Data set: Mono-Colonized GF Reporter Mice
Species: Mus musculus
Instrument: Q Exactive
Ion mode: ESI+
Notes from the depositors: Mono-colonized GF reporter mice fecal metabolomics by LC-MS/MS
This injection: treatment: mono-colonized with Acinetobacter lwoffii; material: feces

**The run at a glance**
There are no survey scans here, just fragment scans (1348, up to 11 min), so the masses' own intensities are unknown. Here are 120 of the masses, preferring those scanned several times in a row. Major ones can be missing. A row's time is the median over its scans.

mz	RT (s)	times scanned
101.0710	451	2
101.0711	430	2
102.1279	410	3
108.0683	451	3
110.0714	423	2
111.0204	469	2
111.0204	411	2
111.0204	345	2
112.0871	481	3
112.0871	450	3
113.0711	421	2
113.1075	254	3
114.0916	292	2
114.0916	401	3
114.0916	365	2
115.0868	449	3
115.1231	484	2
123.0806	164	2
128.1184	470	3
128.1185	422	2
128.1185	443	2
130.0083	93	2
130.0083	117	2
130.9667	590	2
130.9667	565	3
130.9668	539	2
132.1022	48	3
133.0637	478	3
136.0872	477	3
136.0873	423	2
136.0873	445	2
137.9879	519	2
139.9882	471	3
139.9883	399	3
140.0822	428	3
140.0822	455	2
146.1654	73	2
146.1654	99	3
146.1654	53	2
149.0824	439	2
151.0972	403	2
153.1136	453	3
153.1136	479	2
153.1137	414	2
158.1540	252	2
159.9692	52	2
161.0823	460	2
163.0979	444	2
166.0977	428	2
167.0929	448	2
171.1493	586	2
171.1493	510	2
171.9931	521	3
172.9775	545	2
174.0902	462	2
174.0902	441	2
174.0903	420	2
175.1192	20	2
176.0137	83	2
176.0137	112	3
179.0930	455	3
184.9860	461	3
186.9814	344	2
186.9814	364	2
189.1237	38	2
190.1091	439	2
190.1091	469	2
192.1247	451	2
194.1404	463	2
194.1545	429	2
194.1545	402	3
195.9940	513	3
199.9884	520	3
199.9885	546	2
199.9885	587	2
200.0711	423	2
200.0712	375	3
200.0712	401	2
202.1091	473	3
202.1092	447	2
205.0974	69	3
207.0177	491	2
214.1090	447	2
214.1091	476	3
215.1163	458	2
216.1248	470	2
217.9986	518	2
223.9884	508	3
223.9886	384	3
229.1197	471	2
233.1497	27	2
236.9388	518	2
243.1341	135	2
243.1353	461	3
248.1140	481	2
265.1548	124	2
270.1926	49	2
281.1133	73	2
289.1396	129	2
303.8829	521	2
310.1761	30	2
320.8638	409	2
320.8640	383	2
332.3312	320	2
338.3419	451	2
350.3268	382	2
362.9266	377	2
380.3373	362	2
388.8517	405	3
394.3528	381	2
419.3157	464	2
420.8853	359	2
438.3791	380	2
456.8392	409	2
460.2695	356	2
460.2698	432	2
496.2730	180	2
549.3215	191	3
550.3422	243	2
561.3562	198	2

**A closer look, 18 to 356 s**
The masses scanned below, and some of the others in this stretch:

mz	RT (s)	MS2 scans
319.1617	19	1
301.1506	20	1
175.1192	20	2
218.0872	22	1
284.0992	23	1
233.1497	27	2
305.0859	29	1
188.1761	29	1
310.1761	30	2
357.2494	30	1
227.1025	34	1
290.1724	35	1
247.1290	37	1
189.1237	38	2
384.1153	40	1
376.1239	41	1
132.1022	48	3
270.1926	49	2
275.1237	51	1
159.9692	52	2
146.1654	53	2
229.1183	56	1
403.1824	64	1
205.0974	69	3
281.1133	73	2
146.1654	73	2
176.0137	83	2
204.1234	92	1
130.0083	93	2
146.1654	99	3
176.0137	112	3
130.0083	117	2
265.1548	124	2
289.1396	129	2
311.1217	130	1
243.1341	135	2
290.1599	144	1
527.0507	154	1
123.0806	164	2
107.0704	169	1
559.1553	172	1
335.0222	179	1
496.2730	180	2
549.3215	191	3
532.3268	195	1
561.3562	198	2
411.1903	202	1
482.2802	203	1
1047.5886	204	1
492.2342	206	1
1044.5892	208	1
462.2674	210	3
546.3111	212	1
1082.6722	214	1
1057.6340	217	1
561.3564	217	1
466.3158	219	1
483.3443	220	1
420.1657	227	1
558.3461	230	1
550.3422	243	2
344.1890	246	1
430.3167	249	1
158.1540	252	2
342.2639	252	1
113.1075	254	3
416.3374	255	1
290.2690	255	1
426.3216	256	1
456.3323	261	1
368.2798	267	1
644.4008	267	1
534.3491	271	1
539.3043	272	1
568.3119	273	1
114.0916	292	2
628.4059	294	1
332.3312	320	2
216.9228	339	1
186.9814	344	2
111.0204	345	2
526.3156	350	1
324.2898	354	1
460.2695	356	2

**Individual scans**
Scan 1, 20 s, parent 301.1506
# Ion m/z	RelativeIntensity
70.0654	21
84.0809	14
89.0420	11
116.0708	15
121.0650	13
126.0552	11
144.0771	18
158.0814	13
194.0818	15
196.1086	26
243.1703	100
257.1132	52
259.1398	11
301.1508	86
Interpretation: Mass differences fit C2H2O to 259.1398. Likely formula C12H20N4O5 ([M+H]+, ion C12H21N4O5+). Estimated probability 0.81. Likely class: Carboxylic acids and derivatives. A better scan would help confirm this.
Possible structures for C12H20N4O5 [M+H]+ (probability): 12% CC(=O)NC(CCCN=C1NC(=O)C(C)(CO)N1)C(=O)O (in silico) | 88% other

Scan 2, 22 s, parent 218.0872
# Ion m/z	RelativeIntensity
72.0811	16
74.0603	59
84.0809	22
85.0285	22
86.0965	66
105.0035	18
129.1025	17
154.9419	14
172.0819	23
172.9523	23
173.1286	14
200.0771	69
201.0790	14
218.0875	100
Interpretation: Mass differences fit H2O to 200.0771, CH2O2 to 172.0819. No confident formula. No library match.

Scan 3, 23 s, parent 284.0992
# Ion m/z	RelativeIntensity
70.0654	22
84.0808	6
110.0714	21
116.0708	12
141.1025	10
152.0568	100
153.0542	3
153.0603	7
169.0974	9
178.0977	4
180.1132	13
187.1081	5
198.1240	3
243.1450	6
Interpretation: Assigned ions: 180.1132 C9H14N3O+, 152.0568 C5H6N5O+, 141.1025 C7H13N2O+, 116.0708 C5H10NO2+, 110.0714 C5H8N3+, 70.0654 C4H8N+. Likely formula C10H13N5O5 ([M+H]+, ion C10H14N5O5+). Estimated probability 0.91. Likely class: Purine nucleosides.
Possible structures for C10H13N5O5 [M+H]+ (probability): 17% Guanosine, Nc1nc2c(ncn2C2OC(CO)C(O)C2O)c(=O)[nH]1 | 4% Crotonoside, Nc1nc(O)nc2c1ncn2C1OC(CO)C(O)C1O | 79% other

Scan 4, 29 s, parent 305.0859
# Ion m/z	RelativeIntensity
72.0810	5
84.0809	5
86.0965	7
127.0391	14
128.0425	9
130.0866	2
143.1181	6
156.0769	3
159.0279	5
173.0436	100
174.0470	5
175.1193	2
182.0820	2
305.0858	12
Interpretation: Likely formula C11H14N4O5 ([M+Na]+, ion C11H14N4NaO5+). Estimated probability 0.91.
Possible structures for C11H14N4O5 [M+Na]+ (probability): 8% 1-Methylinosine, Cn1cnc2c(ncn2C2OC(CO)C(O)C2O)c1=O | 6% 6-O-methylinosine, COc1ncnc2c1ncn2C1OC(CO)C(O)C1O | 86% other

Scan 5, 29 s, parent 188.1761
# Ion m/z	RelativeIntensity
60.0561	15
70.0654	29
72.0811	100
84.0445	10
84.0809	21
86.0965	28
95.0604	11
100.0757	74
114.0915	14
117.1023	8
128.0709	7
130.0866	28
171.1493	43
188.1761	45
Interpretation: Assigned ions: 171.1493 C9H19N2O+, 100.0757 C5H10NO+, 72.0811 C4H10N+. C9H21N3O, [M+H]+: N1-Acetylspermidine or an isomer (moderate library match). CC(=O)NCCCNCCCCN. (Organic acids and derivatives > Carboximidic acids and derivatives)

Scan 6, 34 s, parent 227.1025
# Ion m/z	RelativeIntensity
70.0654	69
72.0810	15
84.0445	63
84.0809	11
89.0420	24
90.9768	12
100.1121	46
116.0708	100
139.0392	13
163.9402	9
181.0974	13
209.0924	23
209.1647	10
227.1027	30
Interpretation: Likely formula C10H14N2O4 ([M+H]+, ion C10H15N2O4+). Estimated probability 0.90. Likely class: Carboxylic acids and derivatives.

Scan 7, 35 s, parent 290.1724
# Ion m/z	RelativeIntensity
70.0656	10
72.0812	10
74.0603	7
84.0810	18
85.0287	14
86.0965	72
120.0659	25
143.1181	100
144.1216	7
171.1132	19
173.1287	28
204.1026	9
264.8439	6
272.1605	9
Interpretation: Likely formula C12H23N3O5 ([M+H]+, ion C12H24N3O5+). Estimated probability 0.93. Likely class: Carboxylic acids and derivatives.
Possible structures for C12H23N3O5 [M+H]+ (probability): 8% Leu-Ser-Ala, CC(C)CC(N)C(=O)NC(CO)C(=O)NC(C)C(=O)O | 7% Ser-Leu-Ala, CC(C)CC(NC(=O)C(N)CO)C(=O)NC(C)C(=O)O | 6% Gly-Leu-Thr, CC(C)CC(NC(=O)CN)C(=O)NC(C(=O)O)C(C)O | 79% other

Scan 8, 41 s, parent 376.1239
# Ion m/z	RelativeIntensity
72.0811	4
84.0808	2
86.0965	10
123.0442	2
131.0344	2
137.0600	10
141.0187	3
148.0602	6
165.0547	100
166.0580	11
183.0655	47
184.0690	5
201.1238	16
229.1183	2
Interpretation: Likely formula C15H18O10 ([M+NH4]+, ion C15H22NO10+). Estimated probability 0.97.
Possible structures for C15H18O10 [M+NH4]+ (probability): 8% O=C(O)CCc1cc(O)cc(OC2OC(C(=O)O)C(O)C(O)C2O)c1 | 3% O=C(CCc1cc(O)cc(O)c1)OC1OC(C(=O)O)C(O)C(O)C1O (in silico) | 89% other

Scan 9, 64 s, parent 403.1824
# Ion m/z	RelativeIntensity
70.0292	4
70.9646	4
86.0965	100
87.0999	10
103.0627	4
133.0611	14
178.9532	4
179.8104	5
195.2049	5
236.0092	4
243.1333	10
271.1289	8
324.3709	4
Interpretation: Assigned ions: 271.1289 C12H19N2O5+, 243.1333 C11H19N2O4+, 133.0611 C4H9N2O3+, 86.0965 C5H12N+. Likely formula C16H26N4O8 ([M+H]+, ion C16H27N4O8+). Estimated probability 0.97.

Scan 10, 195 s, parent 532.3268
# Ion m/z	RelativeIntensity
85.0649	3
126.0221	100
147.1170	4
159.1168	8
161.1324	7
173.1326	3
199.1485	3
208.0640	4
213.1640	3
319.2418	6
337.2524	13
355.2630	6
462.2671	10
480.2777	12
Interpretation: Low-mass fragments fit 161.1324 C12H17+, 159.1168 C12H15+. No confident formula. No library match.

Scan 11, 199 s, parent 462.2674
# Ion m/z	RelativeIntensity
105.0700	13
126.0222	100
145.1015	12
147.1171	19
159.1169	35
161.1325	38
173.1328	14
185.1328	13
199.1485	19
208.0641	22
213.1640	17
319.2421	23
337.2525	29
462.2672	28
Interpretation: Fragment formulas: 161.1325 C12H17+, 126.0222 C2H8NO3S+. Ion formula probably C26H40NO4S+. Estimated probability 0.64.

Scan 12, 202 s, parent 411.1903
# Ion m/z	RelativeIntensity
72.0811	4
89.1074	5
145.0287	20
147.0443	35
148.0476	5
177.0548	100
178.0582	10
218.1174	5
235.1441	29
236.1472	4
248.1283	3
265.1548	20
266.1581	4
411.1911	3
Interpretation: Likely COc1cc(C=CC(=O)NCCCCNC(=O)C=Cc2ccc(O)cc2)ccc1O (C23H26N2O5, [M+H]+). Estimated probability 0.72. Likely class: Cinnamic acids and derivatives.
Possible structures for C23H26N2O5 [M+H]+ (probability): 72% COc1cc(C=CC(=O)NCCCCNC(=O)C=Cc2ccc(O)cc2)ccc1O | 4% Coumaroyl feruloylputrescine, COc1cc(C=CC(=O)N(CCCCN)C(=O)C=Cc2ccc(O)cc2)ccc1O | 24% other

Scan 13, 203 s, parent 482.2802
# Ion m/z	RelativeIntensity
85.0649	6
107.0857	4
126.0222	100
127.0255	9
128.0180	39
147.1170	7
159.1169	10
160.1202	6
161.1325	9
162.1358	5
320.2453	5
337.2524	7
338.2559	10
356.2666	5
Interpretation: Low-mass fragments fit 161.1325 C12H17+, 159.1169 C12H15+, 147.1170 C11H15+, 85.0649 C5H9O+. No confident formula. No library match.

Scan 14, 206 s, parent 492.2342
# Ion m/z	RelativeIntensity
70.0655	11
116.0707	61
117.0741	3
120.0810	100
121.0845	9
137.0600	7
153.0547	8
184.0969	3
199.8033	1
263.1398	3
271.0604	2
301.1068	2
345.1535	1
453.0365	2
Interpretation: The ion is C24H34N3O8+. Estimated probability 0.99. Likely class: Carboxylic acids and derivatives.

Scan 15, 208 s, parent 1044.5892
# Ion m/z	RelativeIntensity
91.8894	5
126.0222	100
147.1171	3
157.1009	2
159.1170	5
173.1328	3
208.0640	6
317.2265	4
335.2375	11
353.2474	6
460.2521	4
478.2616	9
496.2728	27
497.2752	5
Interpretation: Likely formula C26H43NO7S ([2M+NH4]+, ion C52H90N3O14S2+). Estimated probability 0.91. Likely class: Steroids and steroid derivatives. Another ion of the same compound would help confirm this.

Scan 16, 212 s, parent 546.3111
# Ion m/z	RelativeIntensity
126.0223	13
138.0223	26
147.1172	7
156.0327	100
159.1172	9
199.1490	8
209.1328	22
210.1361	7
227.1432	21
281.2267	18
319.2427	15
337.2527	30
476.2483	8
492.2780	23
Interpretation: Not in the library, but it fragments like Taurocholic acid (CC(CCC(=O)NCCS(=O)(=O)O)C1CCC2C3C(O)CC4CC(O)CCC4(C)C3CC(O)C12C) offset by +30.0106 = +CH2O. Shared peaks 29, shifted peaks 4. So [M+H]+ of C27H47NO8S. The formula is firmer than the structure.

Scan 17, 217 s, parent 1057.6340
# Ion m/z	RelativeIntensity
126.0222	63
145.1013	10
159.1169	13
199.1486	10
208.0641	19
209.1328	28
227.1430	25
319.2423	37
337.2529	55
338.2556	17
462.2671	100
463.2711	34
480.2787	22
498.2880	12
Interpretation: Low-mass fragments fit 159.1169 C12H15+, 145.1013 C11H13+. No confident formula. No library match.

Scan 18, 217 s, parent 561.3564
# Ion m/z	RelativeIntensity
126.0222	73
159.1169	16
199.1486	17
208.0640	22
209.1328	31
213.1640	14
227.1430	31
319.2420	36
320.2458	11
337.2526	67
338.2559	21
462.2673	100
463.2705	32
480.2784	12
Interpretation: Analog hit: Taurocholic acid | CC(CCC(=O)NCCS(=O)(=O)O)C1CCC2C3C(O)CC4CC(O)CCC4(C)C3CC(O)C12C | [M+NH4]+ | delta +28.0313 | +C2H4. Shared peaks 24, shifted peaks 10. Likely C28H49NO7S, observed as [M+NH4]+. Treat the relationship as a lead only.

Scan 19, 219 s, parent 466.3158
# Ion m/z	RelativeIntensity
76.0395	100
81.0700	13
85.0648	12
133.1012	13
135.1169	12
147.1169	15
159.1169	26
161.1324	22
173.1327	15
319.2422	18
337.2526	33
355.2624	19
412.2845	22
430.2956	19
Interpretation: Assigned ions: 412.2845 C26H38NO3+, 355.2624 C24H35O2+, 337.2526 C24H33O+, 161.1324 C12H17+, 159.1169 C12H15+, 76.0395 C2H6NO2+. Tentative: glycohyocholic acid (C26H43NO6, [M+H]+), CC(CCC(=O)NCC(=O)O)C1CCC2C3C(O)C(O)C4CC(O)CCC4(C)C3CCC12C, or a close isomer.

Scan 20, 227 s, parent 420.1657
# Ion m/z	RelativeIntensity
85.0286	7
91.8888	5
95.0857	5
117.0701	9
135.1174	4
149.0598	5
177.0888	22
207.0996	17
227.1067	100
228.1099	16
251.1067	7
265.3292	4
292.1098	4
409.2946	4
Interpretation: Fragments: 251.1067 C17H15O2+, 227.1067 C15H15O2+, 117.0701 C9H9+, 85.0286 C4H5O2+. Likely formula C21H22O8 ([M+NH4]+, ion C21H26NO8+). Estimated probability 0.95.

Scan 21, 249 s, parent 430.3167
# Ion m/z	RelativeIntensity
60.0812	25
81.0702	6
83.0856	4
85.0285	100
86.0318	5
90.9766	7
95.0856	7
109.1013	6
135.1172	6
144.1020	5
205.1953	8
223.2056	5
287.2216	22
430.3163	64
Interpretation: Assigned product ions: 287.2216 C16H31O4+, 205.1953 C15H25+, 95.0856 C7H11+, 85.0285 C4H5O2+, 81.0702 C6H9+, 60.0812 C3H10N+. CAR 16:1;O2, C23H43NO6, [M+H]+; acylcarnitine by its class-specific fragments.

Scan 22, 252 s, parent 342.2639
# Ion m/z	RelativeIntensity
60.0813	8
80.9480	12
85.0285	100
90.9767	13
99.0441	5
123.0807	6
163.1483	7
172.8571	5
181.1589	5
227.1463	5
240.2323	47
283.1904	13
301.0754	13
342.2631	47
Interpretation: Fragment formulas: 283.1904 C16H27O4+, 240.2323 C15H30NO+, 85.0285 C4H5O2+, 60.0813 C3H10N+. Level 3: CAR 12:1 | C19H35NO4 | [M+H]+.

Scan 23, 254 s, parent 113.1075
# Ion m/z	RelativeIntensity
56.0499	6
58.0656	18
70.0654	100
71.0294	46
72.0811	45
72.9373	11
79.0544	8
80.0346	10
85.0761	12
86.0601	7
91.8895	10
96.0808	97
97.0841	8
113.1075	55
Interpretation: The ion is C6H13N2+. Estimated probability 1.00.

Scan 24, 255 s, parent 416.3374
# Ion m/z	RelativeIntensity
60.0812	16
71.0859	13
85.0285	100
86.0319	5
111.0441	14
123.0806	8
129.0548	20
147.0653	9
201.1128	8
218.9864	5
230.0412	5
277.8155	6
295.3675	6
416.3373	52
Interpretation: CAR 16:0;O, C23H45NO5, [M+H]+; acylcarnitine by its class-specific fragments.

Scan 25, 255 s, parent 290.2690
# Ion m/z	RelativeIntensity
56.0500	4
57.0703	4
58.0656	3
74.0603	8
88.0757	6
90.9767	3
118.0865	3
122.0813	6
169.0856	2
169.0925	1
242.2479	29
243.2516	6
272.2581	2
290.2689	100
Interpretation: Fragment formulas: 242.2479 C15H32NO+, 122.0813 C4H12NO3+, 88.0757 C4H10NO+, 74.0603 C3H8NO+. Likely formula C16H35NO3 ([M+H]+, ion C16H36NO3+). Estimated probability 0.89. Likely class: Organonitrogen compounds.
Possible structures for C16H35NO3 [M+H]+ (probability): 49% N,N-bis(2-hydroxyethyl)dodecan-1-amine oxide, CCCCCCCCCCCC[N+]([O-])(CCO)CCO | 51% other

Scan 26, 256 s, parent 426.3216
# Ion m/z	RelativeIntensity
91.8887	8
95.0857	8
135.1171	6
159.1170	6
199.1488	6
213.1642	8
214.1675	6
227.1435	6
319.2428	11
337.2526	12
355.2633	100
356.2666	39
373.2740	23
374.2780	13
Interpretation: cholic acid, CC(CCC(=O)O)C1CCC2C3C(O)CC4CC(O)CCC4(C)C3CC(O)C12C or a close isomer (C24H40O5, [M+NH4]+). Estimated probability 0.95. Likely class: Steroids and steroid derivatives.
Possible structures for C24H40O5 [M+NH4]+ (probability): 43% cholic acid, CC(CCC(=O)O)C1CCC2C3C(O)CC4CC(O)CCC4(C)C3CC(O)C12C | 10% Muricholic acid, CC(CCC(=O)O)C1CCC2C3C(O)C(O)C4CC(O)CCC4(C)C3CCC12C | 7% CC(CCC(=O)O)C1C(O)CC2C3C(O)CC4CCCCC4(C)C3CC(O)C21C | 5% CC(CCC(=O)O)C1CC(O)C2C3CCC4CC(O)CCC4(C)C3C(O)CC12C | 4% 1,3,12-Trihydroxycholan-24-oic acid, CC(CCC(=O)O)C1CCC2C3CCC4CC(O)CC(O)C4(C)C3CC(O)C12C | 31% other

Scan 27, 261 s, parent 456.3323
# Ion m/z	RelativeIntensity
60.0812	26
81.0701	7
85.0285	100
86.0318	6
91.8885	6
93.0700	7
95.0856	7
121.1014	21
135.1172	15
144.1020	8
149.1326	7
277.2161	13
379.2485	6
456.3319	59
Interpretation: CAR 18:2;O2, C25H45NO6, [M+H]+; acylcarnitine by its class-specific fragments.

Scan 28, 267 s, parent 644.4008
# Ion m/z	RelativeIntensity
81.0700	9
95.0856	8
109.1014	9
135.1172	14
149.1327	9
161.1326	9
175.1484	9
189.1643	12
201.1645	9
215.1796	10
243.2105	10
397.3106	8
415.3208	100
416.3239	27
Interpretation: Assigned ions: 415.3208 C27H43O3+, 215.1796 C16H23+, 189.1643 C14H21+, 135.1172 C10H15+. Likely formula C33H54O11 ([M+NH4]+, ion C33H58NO11+). Estimated probability 0.91. Likely class: Steroids and steroid derivatives.

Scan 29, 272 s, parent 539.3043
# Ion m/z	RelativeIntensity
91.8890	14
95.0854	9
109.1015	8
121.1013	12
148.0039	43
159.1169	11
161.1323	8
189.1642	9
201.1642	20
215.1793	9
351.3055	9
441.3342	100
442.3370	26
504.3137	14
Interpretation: Low-mass fragments fit 161.1323 C12H17+, 159.1169 C12H15+, 121.1013 C9H13+, 109.1015 C8H13+, 95.0854 C7H11+. No confident formula. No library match.

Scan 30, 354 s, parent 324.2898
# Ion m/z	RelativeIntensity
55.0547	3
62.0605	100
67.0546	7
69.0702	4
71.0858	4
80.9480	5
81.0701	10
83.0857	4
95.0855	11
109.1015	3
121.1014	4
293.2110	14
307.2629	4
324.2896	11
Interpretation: Level 3: NAE 18:2 | C20H37NO2 | [M+H]+.

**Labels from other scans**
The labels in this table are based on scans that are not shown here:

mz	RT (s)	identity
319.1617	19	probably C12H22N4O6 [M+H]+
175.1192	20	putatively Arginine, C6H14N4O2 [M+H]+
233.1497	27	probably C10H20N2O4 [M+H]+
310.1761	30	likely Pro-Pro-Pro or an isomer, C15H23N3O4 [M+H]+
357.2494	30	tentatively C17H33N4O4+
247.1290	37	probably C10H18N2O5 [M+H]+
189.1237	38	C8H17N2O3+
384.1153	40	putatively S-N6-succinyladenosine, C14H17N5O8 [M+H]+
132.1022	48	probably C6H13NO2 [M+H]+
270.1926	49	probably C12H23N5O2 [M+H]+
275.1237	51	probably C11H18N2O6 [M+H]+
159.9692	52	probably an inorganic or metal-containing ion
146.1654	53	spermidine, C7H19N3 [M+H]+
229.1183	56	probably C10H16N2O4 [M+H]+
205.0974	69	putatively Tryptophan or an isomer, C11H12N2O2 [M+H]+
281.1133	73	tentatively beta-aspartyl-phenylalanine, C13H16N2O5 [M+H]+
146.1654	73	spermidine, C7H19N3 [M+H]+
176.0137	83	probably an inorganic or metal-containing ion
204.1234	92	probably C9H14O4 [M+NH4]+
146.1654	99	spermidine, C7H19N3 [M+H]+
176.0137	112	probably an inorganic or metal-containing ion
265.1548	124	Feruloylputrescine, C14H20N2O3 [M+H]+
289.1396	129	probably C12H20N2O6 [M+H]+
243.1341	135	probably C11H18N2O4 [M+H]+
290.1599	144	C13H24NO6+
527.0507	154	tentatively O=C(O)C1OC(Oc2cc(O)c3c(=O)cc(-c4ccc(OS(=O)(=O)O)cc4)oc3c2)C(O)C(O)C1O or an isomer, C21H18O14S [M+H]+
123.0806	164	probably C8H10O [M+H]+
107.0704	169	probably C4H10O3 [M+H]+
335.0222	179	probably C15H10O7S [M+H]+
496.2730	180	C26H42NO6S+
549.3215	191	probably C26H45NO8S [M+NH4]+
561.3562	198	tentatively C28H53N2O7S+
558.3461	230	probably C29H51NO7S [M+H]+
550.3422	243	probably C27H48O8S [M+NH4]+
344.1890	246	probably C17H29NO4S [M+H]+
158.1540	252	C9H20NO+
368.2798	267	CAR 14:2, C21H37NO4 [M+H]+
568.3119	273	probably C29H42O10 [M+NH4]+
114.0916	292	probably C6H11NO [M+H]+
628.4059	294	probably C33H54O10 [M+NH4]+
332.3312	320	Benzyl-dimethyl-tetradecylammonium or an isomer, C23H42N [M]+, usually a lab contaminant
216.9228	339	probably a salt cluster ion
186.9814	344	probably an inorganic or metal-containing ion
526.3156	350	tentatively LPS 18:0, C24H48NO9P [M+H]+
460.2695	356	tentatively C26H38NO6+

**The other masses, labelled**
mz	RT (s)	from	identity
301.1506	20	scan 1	probably C12H20N4O5 [M+H]+
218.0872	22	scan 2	unknown
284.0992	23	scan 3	probably C10H13N5O5 [M+H]+
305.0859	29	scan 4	probably C11H14N4O5 [M+Na]+
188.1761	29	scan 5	tentatively N1-Acetylspermidine or an isomer, C9H21N3O [M+H]+
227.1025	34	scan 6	probably C10H14N2O4 [M+H]+
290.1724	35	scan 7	probably C12H23N3O5 [M+H]+
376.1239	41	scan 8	probably C15H18O10 [M+NH4]+
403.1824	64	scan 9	probably C16H26N4O8 [M+H]+
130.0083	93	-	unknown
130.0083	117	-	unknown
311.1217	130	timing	probably [M+Na]+ of the molecule that gives 289.1396 (C12H20N2O6)
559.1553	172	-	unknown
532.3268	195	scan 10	unknown
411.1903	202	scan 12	likely COc1cc(C=CC(=O)NCCCCNC(=O)C=Cc2ccc(O)cc2)ccc1O, C23H26N2O5 [M+H]+
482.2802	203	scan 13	unknown
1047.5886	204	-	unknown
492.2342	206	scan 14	C24H34N3O8+
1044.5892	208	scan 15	probably C26H43NO7S [2M+NH4]+
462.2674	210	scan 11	tentatively C26H40NO4S+
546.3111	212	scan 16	probably C27H47NO8S [M+H]+
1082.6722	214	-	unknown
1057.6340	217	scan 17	unknown
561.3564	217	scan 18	probably C28H49NO7S [M+NH4]+
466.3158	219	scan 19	tentatively glycohyocholic acid or an isomer, C26H43NO6 [M+H]+
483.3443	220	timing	probably [M+NH4]+ of the molecule that gives 466.3158 (tentatively glycohyocholic acid or an isomer)
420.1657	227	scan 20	probably C21H22O8 [M+NH4]+
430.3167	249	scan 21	CAR 16:1;O2, C23H43NO6 [M+H]+
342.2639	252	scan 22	CAR 12:1, C19H35NO4 [M+H]+
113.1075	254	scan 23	C6H13N2+
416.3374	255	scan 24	CAR 16:0;O, C23H45NO5 [M+H]+
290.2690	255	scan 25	probably C16H35NO3 [M+H]+
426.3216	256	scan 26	cholic acid or an isomer, C24H40O5 [M+NH4]+
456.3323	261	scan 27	CAR 18:2;O2, C25H45NO6 [M+H]+
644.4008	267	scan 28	probably C33H54O11 [M+NH4]+
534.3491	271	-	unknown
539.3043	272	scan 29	unknown
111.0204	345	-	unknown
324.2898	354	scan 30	NAE 18:2, C20H37NO2 [M+H]+

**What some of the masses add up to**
- At 129 s, 2 masses probably come from one molecule, C12H20N2O6: 289.1396 [M+H]+ and 311.1217 [M+Na]+.
- At 219 s, 2 masses probably come from one molecule, tentatively glycohyocholic acid or an isomer (C26H43NO6): 466.3158 [M+H]+ and 483.3443 [M+NH4]+.